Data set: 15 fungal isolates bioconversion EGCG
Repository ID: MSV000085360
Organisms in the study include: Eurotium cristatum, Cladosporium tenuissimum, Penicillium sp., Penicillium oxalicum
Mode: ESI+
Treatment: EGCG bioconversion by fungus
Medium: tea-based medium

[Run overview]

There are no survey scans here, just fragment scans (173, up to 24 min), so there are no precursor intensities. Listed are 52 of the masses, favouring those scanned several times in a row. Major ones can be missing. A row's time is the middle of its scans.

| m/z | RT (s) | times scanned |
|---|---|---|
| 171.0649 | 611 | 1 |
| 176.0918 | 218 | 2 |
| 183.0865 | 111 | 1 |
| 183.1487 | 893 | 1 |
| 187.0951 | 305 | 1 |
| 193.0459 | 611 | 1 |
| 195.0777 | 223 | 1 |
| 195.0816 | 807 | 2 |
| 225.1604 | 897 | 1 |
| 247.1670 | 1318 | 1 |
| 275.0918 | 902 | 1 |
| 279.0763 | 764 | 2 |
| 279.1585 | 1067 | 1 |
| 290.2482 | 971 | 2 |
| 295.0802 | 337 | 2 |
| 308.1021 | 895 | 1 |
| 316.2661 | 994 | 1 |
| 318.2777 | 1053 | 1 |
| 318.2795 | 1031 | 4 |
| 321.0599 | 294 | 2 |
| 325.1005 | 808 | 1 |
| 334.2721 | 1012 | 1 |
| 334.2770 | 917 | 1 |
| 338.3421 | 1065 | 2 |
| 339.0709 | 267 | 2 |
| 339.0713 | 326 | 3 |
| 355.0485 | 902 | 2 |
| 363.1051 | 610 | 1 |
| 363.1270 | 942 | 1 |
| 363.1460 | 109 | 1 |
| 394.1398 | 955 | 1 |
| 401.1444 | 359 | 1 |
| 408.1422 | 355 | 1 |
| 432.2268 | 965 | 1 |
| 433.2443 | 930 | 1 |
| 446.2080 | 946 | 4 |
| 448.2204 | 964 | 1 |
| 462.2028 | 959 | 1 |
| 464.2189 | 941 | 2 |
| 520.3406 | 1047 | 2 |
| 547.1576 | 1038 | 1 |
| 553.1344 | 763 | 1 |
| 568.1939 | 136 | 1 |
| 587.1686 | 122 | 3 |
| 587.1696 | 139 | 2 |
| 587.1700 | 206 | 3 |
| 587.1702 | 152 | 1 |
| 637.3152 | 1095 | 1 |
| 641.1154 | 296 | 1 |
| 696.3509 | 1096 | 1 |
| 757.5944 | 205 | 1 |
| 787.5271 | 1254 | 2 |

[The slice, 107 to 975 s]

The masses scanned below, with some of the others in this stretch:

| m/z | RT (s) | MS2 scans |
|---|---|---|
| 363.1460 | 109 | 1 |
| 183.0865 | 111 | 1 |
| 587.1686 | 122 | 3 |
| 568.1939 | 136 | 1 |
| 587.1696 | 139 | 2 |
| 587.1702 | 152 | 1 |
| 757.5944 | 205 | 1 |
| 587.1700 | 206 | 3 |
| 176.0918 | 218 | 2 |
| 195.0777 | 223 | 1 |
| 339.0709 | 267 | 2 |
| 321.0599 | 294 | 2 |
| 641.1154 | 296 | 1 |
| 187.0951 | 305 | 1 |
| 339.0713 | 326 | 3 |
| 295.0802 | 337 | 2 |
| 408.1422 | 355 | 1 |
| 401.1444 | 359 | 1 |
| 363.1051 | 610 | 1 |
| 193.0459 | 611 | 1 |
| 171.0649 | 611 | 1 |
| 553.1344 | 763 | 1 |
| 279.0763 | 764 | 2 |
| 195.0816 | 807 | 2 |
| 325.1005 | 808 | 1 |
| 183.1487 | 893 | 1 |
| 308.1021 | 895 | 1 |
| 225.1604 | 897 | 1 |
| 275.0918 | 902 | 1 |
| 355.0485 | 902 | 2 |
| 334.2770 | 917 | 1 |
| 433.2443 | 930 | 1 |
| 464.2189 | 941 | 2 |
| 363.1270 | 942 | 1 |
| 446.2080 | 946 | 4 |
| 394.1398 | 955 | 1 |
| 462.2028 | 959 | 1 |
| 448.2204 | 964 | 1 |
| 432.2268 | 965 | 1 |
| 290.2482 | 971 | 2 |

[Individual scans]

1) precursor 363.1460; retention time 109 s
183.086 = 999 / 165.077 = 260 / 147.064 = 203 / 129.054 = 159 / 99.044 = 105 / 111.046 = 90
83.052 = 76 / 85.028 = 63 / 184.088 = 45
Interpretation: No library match. Candidate ion formulas, none certain: C20H19N4O3+ 0.32.

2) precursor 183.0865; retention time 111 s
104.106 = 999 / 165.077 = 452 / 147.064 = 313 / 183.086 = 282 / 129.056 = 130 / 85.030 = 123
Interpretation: Ion formula C6H15O6+; adduct and structure open. (p = 1.00).
Fragment ions: 183.086: C6H15O6+ precursor | 165.077: C6H13O5+ (loss of H2O) | 147.064: C6H11O4+ (loss of 2 H2O) | 129.056: C6H9O3+ (loss of 3 H2O) | 85.030: C4H5O2+

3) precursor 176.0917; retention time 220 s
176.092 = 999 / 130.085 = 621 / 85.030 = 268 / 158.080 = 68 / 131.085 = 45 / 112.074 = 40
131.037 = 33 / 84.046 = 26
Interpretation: C7H14NO4+; most likely C7H13NO4 as [M+H]+. No structure assigned. (p = 0.95). Class: Carboxylic acids and derivatives.
Chance of each structure for C7H13NO4 [M+H]+: 2-(dimethylamino)pentanedioic acid, CN(C)C(CCC(=O)O)C(=O)O: 19% | 2-(ethylamino)pentanedioic acid, CCNC(CCC(=O)O)C(=O)O: 3% | something else: 78%
Fragment ions: 176.092: C7H14NO4+ precursor | 158.080: C7H12NO3+ (loss of H2O) | 130.085: C6H12NO2+ (loss of CH2O2) | 85.030: C4H5O2+ (loss of C3H9NO2) | 84.046: C4H6NO+ (loss of C3H8O3)

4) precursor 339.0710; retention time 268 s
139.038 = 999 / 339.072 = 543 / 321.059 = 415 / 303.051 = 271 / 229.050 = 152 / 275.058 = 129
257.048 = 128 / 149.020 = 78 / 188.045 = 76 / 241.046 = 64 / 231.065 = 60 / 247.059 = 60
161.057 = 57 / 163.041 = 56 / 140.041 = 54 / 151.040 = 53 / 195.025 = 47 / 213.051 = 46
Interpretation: C15H15O9+; most likely C15H14O9 as [M+H]+. No structure assigned. (p = 0.92).
Fragment ions: 339.072: C15H15O9+ precursor | 321.059: C15H13O8+ (loss of H2O) | 303.051: C15H11O7+ (loss of 2 H2O) | 275.058: C14H11O6+ (loss of CH2O2 + H2O) | 247.059: C13H11O5+ (loss of C2H4O4) | 231.065: C13H11O4+ | 229.050: C13H9O4+ | 151.040: C8H7O3+ | 139.038: C7H7O3+

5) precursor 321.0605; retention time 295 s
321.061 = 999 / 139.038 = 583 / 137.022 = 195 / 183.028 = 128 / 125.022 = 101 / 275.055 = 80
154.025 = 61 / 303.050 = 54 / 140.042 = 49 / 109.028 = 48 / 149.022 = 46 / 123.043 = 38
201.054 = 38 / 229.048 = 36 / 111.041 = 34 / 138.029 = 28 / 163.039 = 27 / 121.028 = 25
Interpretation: Ion formula C15H13O8+; adduct and structure open. (p = 0.99). Class: Benzopyrans.
Fragment ions: 321.061: C15H13O8+ precursor | 303.050: C15H11O7+ (loss of H2O) | 275.055: C14H11O6+ (loss of CH2O2) | 229.048: C13H9O4+ (loss of C2H4O4) | 201.054: C12H9O3+ | 183.028: C8H7O5+ | 163.039: C9H7O3+ | 149.022: C8H5O3+ | 139.038: C7H7O3+ | 125.022: C6H5O3+ | 123.043: C7H7O2+ | 121.028: C7H5O2+ | 109.028: C6H5O2+

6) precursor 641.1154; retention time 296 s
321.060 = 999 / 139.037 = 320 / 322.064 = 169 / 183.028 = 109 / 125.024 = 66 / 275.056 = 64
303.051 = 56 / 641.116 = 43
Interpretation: Best ion formula, uncertain: C30H25O16+. (p = 0.74).
Fragment ions: 641.116: C30H25O16+ precursor | 321.060: C15H13O8+ | 303.051: C15H11O7+ | 275.056: C14H11O6+ | 183.028: C8H7O5+ | 125.024: C6H5O3+

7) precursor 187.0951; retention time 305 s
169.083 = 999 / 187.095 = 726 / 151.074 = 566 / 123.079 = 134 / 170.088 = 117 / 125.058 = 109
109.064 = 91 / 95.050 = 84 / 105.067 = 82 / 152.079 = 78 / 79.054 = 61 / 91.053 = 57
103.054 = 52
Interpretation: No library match. Candidate ion formulas, none certain: C7H16NaO4+ 0.15. Precursor loses H2O to 169.083, 2 H2O to 151.074, CH2O2 + H2O to 123.079.

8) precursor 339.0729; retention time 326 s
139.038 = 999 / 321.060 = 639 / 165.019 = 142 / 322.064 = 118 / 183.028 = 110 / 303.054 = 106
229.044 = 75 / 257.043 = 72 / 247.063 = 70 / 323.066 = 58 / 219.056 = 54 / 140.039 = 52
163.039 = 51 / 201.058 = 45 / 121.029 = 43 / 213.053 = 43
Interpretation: C15H15O9+; most likely C15H14O9 as [M+H]+. No structure assigned. (p = 0.96).
Fragment ions: 321.060: C15H13O8+ (loss of H2O) | 257.043: C14H9O5+ | 213.053: C13H9O3+ | 183.028: C8H7O5+ | 165.019: C8H5O4+ | 163.039: C9H7O3+ | 139.038: C7H7O3+ | 121.029: C7H5O2+

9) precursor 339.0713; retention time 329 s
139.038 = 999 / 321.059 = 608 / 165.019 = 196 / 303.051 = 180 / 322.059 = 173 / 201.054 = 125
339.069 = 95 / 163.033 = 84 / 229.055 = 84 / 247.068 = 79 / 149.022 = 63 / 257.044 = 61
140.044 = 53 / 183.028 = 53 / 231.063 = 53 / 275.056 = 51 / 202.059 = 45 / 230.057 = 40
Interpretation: C15H15O9+; most likely C15H14O9 as [M+H]+. No structure assigned. (p = 0.95).
Fragment ions: 339.069: C15H15O9+ precursor | 321.059: C15H13O8+ (loss of H2O) | 303.051: C15H11O7+ (loss of 2 H2O) | 275.056: C14H11O6+ (loss of CH2O2 + H2O) | 257.044: C14H9O5+ | 201.054: C12H9O3+ | 183.028: C8H7O5+ | 165.019: C8H5O4+ | 139.038: C7H7O3+

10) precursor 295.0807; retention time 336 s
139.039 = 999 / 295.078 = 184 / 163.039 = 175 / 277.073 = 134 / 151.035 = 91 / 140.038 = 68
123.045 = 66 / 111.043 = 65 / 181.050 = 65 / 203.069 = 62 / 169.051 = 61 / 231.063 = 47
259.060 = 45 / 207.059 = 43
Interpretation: Level 3: related to the [M+H]+ ion of teadenol A, C=C1C=C(C(=O)O)OC2Cc3c(O)cc(O)cc3OC12, with +H2O (+18.0106 Da). That gives C14H15O7+. Suggests water added: a hydrated form, or a less dehydrated ion of the same compound. The link is tentative.
Fragment ions: 277.073: C14H13O6+ (loss of H2O) | 259.060: C14H11O5+ (loss of 2 H2O) | 203.069: C12H11O3+ (loss of C2H4O4) | 181.050: C9H9O4+ | 169.051: C8H9O4+ | 163.039: C9H7O3+ | 139.039: C7H7O3+ | 123.045: C7H7O2+ | 111.043: C6H7O2+

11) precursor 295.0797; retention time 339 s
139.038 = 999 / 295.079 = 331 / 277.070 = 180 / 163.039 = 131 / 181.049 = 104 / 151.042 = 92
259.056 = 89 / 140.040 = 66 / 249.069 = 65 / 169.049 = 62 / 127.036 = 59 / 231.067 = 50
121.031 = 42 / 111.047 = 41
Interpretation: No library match. No formula scored well. Precursor loses H2O to 277.070, C5H8O4 to 163.039.

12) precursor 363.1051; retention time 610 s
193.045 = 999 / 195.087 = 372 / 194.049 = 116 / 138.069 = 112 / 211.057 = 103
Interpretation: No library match. Candidate ion formulas, none certain: C13H19N2O10+ 0.08.

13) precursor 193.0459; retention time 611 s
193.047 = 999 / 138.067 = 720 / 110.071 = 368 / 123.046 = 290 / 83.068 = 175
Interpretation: C8H10NaO4+; most likely C8H10O4 as [M+Na]+. No structure assigned. This ion alone may not settle the call. (p = 0.82)

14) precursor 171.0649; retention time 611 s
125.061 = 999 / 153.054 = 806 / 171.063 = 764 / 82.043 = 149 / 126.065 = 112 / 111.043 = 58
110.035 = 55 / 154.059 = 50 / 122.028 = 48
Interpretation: Comes out with scan 13, and together they fit one molecule, C8H10O4, as [M+Na]+ there and [M+H]+ here. That would make the ion C8H11O4+.
Chance of each structure for C8H10O4 [M+H]+: Penicillic acid, C=C(C)C(=O)C(=CC(=O)O)OC: 13% | something else: 87%
Fragment ions: 171.063: C8H11O4+ precursor | 153.054: C8H9O3+ (loss of H2O) | 125.061: C7H9O2+ (loss of CH2O2) | 111.043: C6H7O2+ (loss of C2H4O2)

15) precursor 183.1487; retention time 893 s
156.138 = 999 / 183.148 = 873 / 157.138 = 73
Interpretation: Best ion formula, uncertain: C10H19N2O+. (p = 0.70).
Fragment ions: 183.148: C10H19N2O+ precursor | 156.138: C9H18NO+ (loss of HCN)

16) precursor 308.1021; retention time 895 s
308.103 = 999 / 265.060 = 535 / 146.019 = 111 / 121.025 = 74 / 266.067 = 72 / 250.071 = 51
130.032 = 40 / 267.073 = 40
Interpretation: C17H14N3O3+; most likely C17H13N3O3 as [M+H]+. No structure assigned. (p = 0.81). Class: Pyrimidodiazepines.
Chance of each structure for C17H13N3O3 [M+H]+: Circumdatin C, CC1NC(=O)c2cc(O)ccc2-n2c1nc1ccccc1c2=O: 15% | Circumdatin G, CC1N=C(O)c2ccccc2-n2c1nc1c(O)cccc1c2=O: 14% | CC1NC(=O)c2ccccc2-n2c1nc1ccc(O)cc1c2=O (in silico): 6% | something else: 65%
Fragment ions: 308.103: C17H14N3O3+ precursor | 265.060: C15H9N2O3+ (loss of C2H5N)

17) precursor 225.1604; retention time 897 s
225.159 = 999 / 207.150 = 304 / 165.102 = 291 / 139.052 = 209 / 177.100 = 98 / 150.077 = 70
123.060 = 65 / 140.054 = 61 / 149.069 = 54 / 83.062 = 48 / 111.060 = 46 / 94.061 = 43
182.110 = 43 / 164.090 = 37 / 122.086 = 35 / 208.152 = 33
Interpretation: Best ion formula, uncertain: C12H21N2O2+.

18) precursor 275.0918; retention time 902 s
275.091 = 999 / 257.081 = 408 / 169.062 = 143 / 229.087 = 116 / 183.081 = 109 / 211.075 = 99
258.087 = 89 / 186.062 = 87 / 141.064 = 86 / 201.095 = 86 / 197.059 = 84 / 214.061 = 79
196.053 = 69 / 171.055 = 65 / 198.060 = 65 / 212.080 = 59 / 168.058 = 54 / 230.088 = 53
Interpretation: C15H15O5+; most likely C15H14O5 as [M+H]+. No structure assigned. (p = 0.77).
Fragment ions: 275.091: C15H15O5+ precursor | 257.081: C15H13O4+ (loss of H2O) | 229.087: C14H13O3+ (loss of CH2O2) | 211.075: C14H11O2+ (loss of CH2O2 + H2O) | 197.059: C13H9O2+ (loss of C2H6O3) | 183.081: C13H11O+ (loss of C2H4O4)

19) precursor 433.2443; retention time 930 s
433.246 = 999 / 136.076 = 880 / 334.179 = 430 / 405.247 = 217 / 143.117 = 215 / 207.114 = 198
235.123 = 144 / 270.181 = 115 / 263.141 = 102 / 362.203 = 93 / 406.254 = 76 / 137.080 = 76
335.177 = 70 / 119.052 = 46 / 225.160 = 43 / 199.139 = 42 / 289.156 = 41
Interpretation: Best ion formula, uncertain: C22H33N4O5+. (p = 0.64).
Chance of each structure: CC1NC(=O)C(Cc2ccc(O)cc2)NC(=O)C(C(C)C)NC(=O)C(C(C)C)NC1=O as [M+H]+ (in silico): 7% | CC1NC(=O)C(C(C)C)NC(=O)C(C(C)C)NC(=O)C(Cc2ccc(O)cc2)NC1=O as [M+H]+ (in silico): 5% | Aspergillide F, CC(NC(=O)C(N)Cc1ccc(O)cc1)C(=O)NC(C(=O)NC(C(=O)O)C(C)C)C(C)C as [M+H-H2O]+: 3% | something else: 85%
Fragment ions: 433.246: C22H33N4O5+ precursor | 405.247: C21H33N4O4+ (loss of CO) | 335.177: C21H23N2O2+ | 270.181: C13H24N3O3+ | 235.123: C16H15N2+ | 225.160: C12H21N2O2+ | 207.114: C11H15N2O2+ | 143.117: C7H15N2O+ | 136.076: C8H10NO+

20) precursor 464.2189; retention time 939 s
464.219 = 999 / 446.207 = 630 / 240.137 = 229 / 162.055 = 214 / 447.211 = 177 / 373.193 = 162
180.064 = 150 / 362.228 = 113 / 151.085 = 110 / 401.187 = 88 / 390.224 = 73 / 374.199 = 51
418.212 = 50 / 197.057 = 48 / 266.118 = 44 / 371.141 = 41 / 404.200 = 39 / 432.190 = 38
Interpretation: C26H30N3O5+; most likely C26H29N3O5 as [M+H]+. No structure assigned. (p = 0.97).
Fragment ions: 464.219: C26H30N3O5+ precursor | 446.207: C26H28N3O4+ (loss of H2O) | 432.190: C25H26N3O4+ (loss of CH4O) | 418.212: C25H28N3O3+ (loss of CH2O2) | 404.200: C24H26N3O3+ (loss of C2H4O2) | 401.187: C25H25N2O3+ (loss of CH5NO2) | 373.193: C24H25N2O2+ (loss of C2H5NO3) | 371.141: C23H19N2O3+ | 266.118: C17H16NO2+ | 240.137: C16H18NO+ | 197.057: C8H9N2O4+ | 180.064: C9H10NO3+ | 162.055: C9H8NO2+

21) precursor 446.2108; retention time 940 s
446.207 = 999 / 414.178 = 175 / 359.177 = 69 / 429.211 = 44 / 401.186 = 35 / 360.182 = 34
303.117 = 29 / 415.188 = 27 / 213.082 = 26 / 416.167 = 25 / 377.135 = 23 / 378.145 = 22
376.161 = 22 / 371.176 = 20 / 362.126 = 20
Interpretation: Comes out with scan 20, and together they fit one molecule, C26H29N3O5, as [M+H]+ there and [M+H-H2O]+ here. From this scan alone: [M+H]+ of C26H27N3O4; a weak lead is CC1(C)C=Cc2c(ccc3c2[N+]([O-])=C2C3=CC34NC(=O)C5(CCCN5C3=O)CC4C2(C)C)O1 or something close to it. (p = 0.61).
Fragment ions: 446.207: C26H28N3O4+ precursor | 414.178: C25H24N3O3+ (loss of CH4O) | 401.186: C25H25N2O3+ (loss of CH3NO) | 378.145: C21H20N3O4+ (loss of C5H8) | 371.176: C24H23N2O2+ (loss of C2H5NO2) | 359.177: C23H23N2O2+ (loss of C3H5NO2) | 303.117: C24H15+

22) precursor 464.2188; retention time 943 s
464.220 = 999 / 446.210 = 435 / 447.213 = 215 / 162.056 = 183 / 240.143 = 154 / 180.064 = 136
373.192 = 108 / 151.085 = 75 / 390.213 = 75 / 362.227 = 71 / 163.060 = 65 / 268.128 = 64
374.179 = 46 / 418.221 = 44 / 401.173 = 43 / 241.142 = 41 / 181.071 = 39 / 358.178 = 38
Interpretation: C26H30N3O5+; most likely C26H29N3O5 as [M+H]+. No structure assigned. A better scan would help confirm this. (p = 0.91).
Fragment ions: 464.220: C26H30N3O5+ precursor | 446.210: C26H28N3O4+ (loss of H2O) | 374.179: C24H24NO3+ (loss of C2H6N2O2) | 373.192: C24H25N2O2+ (loss of C2H5NO3) | 362.227: C23H28N3O+ | 268.128: C12H18N3O4+ | 180.064: C9H10NO3+ | 162.056: C9H8NO2+

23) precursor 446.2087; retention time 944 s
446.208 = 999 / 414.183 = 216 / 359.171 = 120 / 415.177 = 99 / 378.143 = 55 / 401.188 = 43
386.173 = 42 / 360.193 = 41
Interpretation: Elutes with scan 20, and together they fit one molecule, C26H29N3O5, as [M+H]+ there and [M+H-H2O]+ here. The ion is then C26H28N3O4+.
Fragment ions: 446.208: C26H28N3O4+ precursor | 414.183: C25H24N3O3+ (loss of CH4O) | 401.188: C25H25N2O3+ (loss of CH3NO) | 386.173: C25H24NO3+ (loss of CH4N2O) | 378.143: C21H20N3O4+ (loss of C5H8)

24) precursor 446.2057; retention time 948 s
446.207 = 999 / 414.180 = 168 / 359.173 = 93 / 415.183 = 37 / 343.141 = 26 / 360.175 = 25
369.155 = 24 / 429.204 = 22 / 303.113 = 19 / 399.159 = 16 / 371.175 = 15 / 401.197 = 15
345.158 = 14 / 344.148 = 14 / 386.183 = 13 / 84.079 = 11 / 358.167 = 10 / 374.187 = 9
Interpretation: Appears at about the same time as scan 20, and the two masses fit one molecule, C26H29N3O5, as [M+H]+ there and [M+H-H2O]+ here. That would make the ion C26H28N3O4+.
Chance of each structure for C26H27N3O4 [M+H]+: CC1(C)C=Cc2c(ccc3c2[N+]([O-])=C2C3=CC34NC(=O)C5(CCCN5C3=O)CC4C2(C)C)O1: 19% | CC1(C)C=Cc2cc3c(cc2O1)[N+]([O-])=C1C3=CC23NC(=O)C4(CCCN4C2=O)CC3C1(C)C: 14% | something else: 67%
Fragment ions: 446.207: C26H28N3O4+ precursor | 414.180: C25H24N3O3+ (loss of CH4O) | 386.183: C24H24N3O2+ (loss of C2H4O2) | 374.187: C23H24N3O2+ (loss of C3H4O2) | 371.175: C24H23N2O2+ (loss of C2H5NO2) | 359.173: C23H23N2O2+ (loss of C3H5NO2) | 345.158: C22H21N2O2+ | 343.141: C22H19N2O2+ | 303.113: C19H15N2O2+ | 84.079: C5H10N+

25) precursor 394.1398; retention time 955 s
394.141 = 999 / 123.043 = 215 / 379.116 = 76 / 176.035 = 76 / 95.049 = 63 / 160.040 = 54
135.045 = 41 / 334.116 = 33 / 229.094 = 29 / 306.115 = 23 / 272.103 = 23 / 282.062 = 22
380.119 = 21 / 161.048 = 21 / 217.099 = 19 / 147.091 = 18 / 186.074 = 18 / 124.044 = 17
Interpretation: Tentative: Asperloxine A (C21H19N3O5, [M+H]+), COC1=Cc2c(nc3n(c2=O)-c2ccc(OC)cc2C(=O)N2CCCC32)OC=C1, or a close isomer. Belongs to Organoheterocyclic compounds > Pyrimidodiazepines.
Fragment ions: 394.141: C21H20N3O5+ precursor | 334.116: C19H16N3O3+ (loss of C2H4O2) | 272.103: C14H14N3O3+ | 217.099: C12H13N2O2+ | 176.035: C9H6NO3+ | 160.040: C9H6NO2+ | 147.091: C9H11N2+ | 135.045: C8H7O2+ | 123.043: C7H7O2+ | 95.049: C6H7O+

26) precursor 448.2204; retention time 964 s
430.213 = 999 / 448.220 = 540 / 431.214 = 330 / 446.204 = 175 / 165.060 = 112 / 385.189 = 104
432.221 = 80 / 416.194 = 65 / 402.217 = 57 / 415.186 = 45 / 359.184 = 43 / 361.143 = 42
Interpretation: C26H30N3O4+; most likely C26H29N3O4 as [M+H]+. No structure assigned. (p = 0.94).
Fragment ions: 448.220: C26H30N3O4+ precursor | 430.213: C26H28N3O3+ (loss of H2O) | 416.194: C25H26N3O3+ (loss of CH4O) | 402.217: C25H28N3O2+ (loss of CH2O2) | 385.189: C25H25N2O2+ (loss of CH5NO2) | 361.143: C23H21O4+ (loss of C3H9N3)

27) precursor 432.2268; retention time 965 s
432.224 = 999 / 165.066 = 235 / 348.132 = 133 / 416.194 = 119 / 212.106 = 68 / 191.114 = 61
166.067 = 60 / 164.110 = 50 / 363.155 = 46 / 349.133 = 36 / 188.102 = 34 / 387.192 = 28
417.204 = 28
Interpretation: Best ion formula, uncertain: C26H30N3O3+. (p = 0.74).
Fragment ions: 432.224: C26H30N3O3+ precursor | 416.194: C25H26N3O3+ (loss of CH4) | 348.132: C20H18N3O3+ (loss of C6H12) | 212.106: C14H14NO+ | 188.102: C7H14N3O3+ | 165.066: C8H9N2O2+

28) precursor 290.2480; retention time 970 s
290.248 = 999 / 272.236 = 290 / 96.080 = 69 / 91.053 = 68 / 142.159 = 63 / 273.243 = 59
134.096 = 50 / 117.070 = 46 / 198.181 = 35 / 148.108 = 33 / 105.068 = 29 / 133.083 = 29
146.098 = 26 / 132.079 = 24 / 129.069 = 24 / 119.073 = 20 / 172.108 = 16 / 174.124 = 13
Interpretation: [M+H]+ of C19H31NO; best candidate, uncertain: Preubetain B, CCCCCCCC1CC(O)C(Cc2ccccc2)N1C. (p = 0.61).
Chance of each structure for C19H31NO [M+H]+: Preubetain B, CCCCCCCC1CC(O)C(Cc2ccccc2)N1C: 61% | something else: 39%
Fragment ions: 290.248: C19H32NO+ precursor | 272.236: C19H30N+ (loss of H2O) | 146.098: C10H12N+ | 142.159: C9H20N+ | 134.096: C9H12N+ | 129.069: C10H9+ | 117.070: C9H9+ | 96.080: C6H10N+ | 91.053: C7H7+

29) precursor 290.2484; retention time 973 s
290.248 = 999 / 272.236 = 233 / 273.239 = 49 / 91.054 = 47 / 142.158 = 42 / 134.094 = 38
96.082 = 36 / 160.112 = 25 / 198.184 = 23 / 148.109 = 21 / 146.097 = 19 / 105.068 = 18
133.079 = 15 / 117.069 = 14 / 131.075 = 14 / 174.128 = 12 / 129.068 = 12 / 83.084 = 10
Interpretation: [M+H]+ of C19H31NO; best candidate, uncertain: Preubetain B, CCCCCCCC1CC(O)C(Cc2ccccc2)N1C. (p = 0.61).
Chance of each structure for C19H31NO [M+H]+: Preubetain B, CCCCCCCC1CC(O)C(Cc2ccccc2)N1C: 61% | something else: 39%
Fragment ions: 290.248: C19H32NO+ precursor | 272.236: C19H30N+ (loss of H2O) | 198.184: C12H24NO+ (loss of C7H8) | 174.128: C12H16N+ | 160.112: C11H14N+ | 146.097: C10H12N+ | 142.158: C9H20N+ | 117.069: C9H9+ | 105.068: C8H9+ | 96.082: C6H10N+ | 91.054: C7H7+

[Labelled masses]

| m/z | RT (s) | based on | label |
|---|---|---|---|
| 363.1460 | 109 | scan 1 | unknown |
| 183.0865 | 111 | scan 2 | C6H15O6+ |
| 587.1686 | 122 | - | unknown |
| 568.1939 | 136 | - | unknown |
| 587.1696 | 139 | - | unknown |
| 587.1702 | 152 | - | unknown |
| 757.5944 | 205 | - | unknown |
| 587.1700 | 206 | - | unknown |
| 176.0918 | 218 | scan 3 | probably C7H13NO4 [M+H]+ |
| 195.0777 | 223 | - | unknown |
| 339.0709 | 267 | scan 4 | probably C15H14O9 [M+H]+ |
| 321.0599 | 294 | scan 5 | C15H13O8+ |
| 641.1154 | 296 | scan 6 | tentatively C30H25O16+ |
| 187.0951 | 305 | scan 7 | unknown |
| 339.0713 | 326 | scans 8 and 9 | probably C15H14O9 [M+H]+ |
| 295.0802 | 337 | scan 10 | C14H15O7+ |
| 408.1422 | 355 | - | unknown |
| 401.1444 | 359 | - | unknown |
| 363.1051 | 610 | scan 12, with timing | probably [2M+Na]+ of the molecule that gives 171.0649 (C8H10O4) |
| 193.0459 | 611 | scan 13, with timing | probably [M+Na]+ of the molecule that gives 171.0649 (C8H10O4) |
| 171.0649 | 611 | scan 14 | probably C8H10O4 [M+H]+ |
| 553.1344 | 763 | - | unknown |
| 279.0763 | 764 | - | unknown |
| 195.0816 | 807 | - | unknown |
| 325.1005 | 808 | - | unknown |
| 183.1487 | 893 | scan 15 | tentatively C10H19N2O+ |
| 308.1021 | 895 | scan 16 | probably C17H13N3O3 [M+H]+ |
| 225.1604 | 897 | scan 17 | tentatively C12H21N2O2+ |
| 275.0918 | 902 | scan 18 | probably C15H14O5 [M+H]+ |
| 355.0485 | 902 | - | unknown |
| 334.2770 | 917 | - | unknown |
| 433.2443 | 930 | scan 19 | tentatively C22H33N4O5+ |
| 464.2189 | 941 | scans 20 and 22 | probably C26H29N3O5 [M+H]+ |
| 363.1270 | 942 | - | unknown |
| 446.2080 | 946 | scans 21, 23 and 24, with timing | tentatively CC1(C)C=Cc2c(ccc3c2[N+]([O-])=C2C3=CC34NC(=O)C5(CCCN5C3=O)CC4C2(C)C)O1 or an isomer, C26H27N3O4 [M+H]+, though it may just be [M+H-H2O]+ of the molecule that gives 464.2189 (C26H29N3O5) |
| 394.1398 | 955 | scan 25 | tentatively Asperloxine A or an isomer, C21H19N3O5 [M+H]+ |
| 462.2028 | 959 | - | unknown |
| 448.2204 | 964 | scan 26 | probably C26H29N3O4 [M+H]+ |
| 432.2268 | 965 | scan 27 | tentatively C26H30N3O3+ |
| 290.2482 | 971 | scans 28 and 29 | tentatively Preubetain B, C19H31NO [M+H]+ |

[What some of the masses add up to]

- At 611 s, 3 masses probably come from one molecule, C8H10O4: 171.0649 [M+H]+, 193.0459 [M+Na]+ and 363.1051 [2M+Na]+.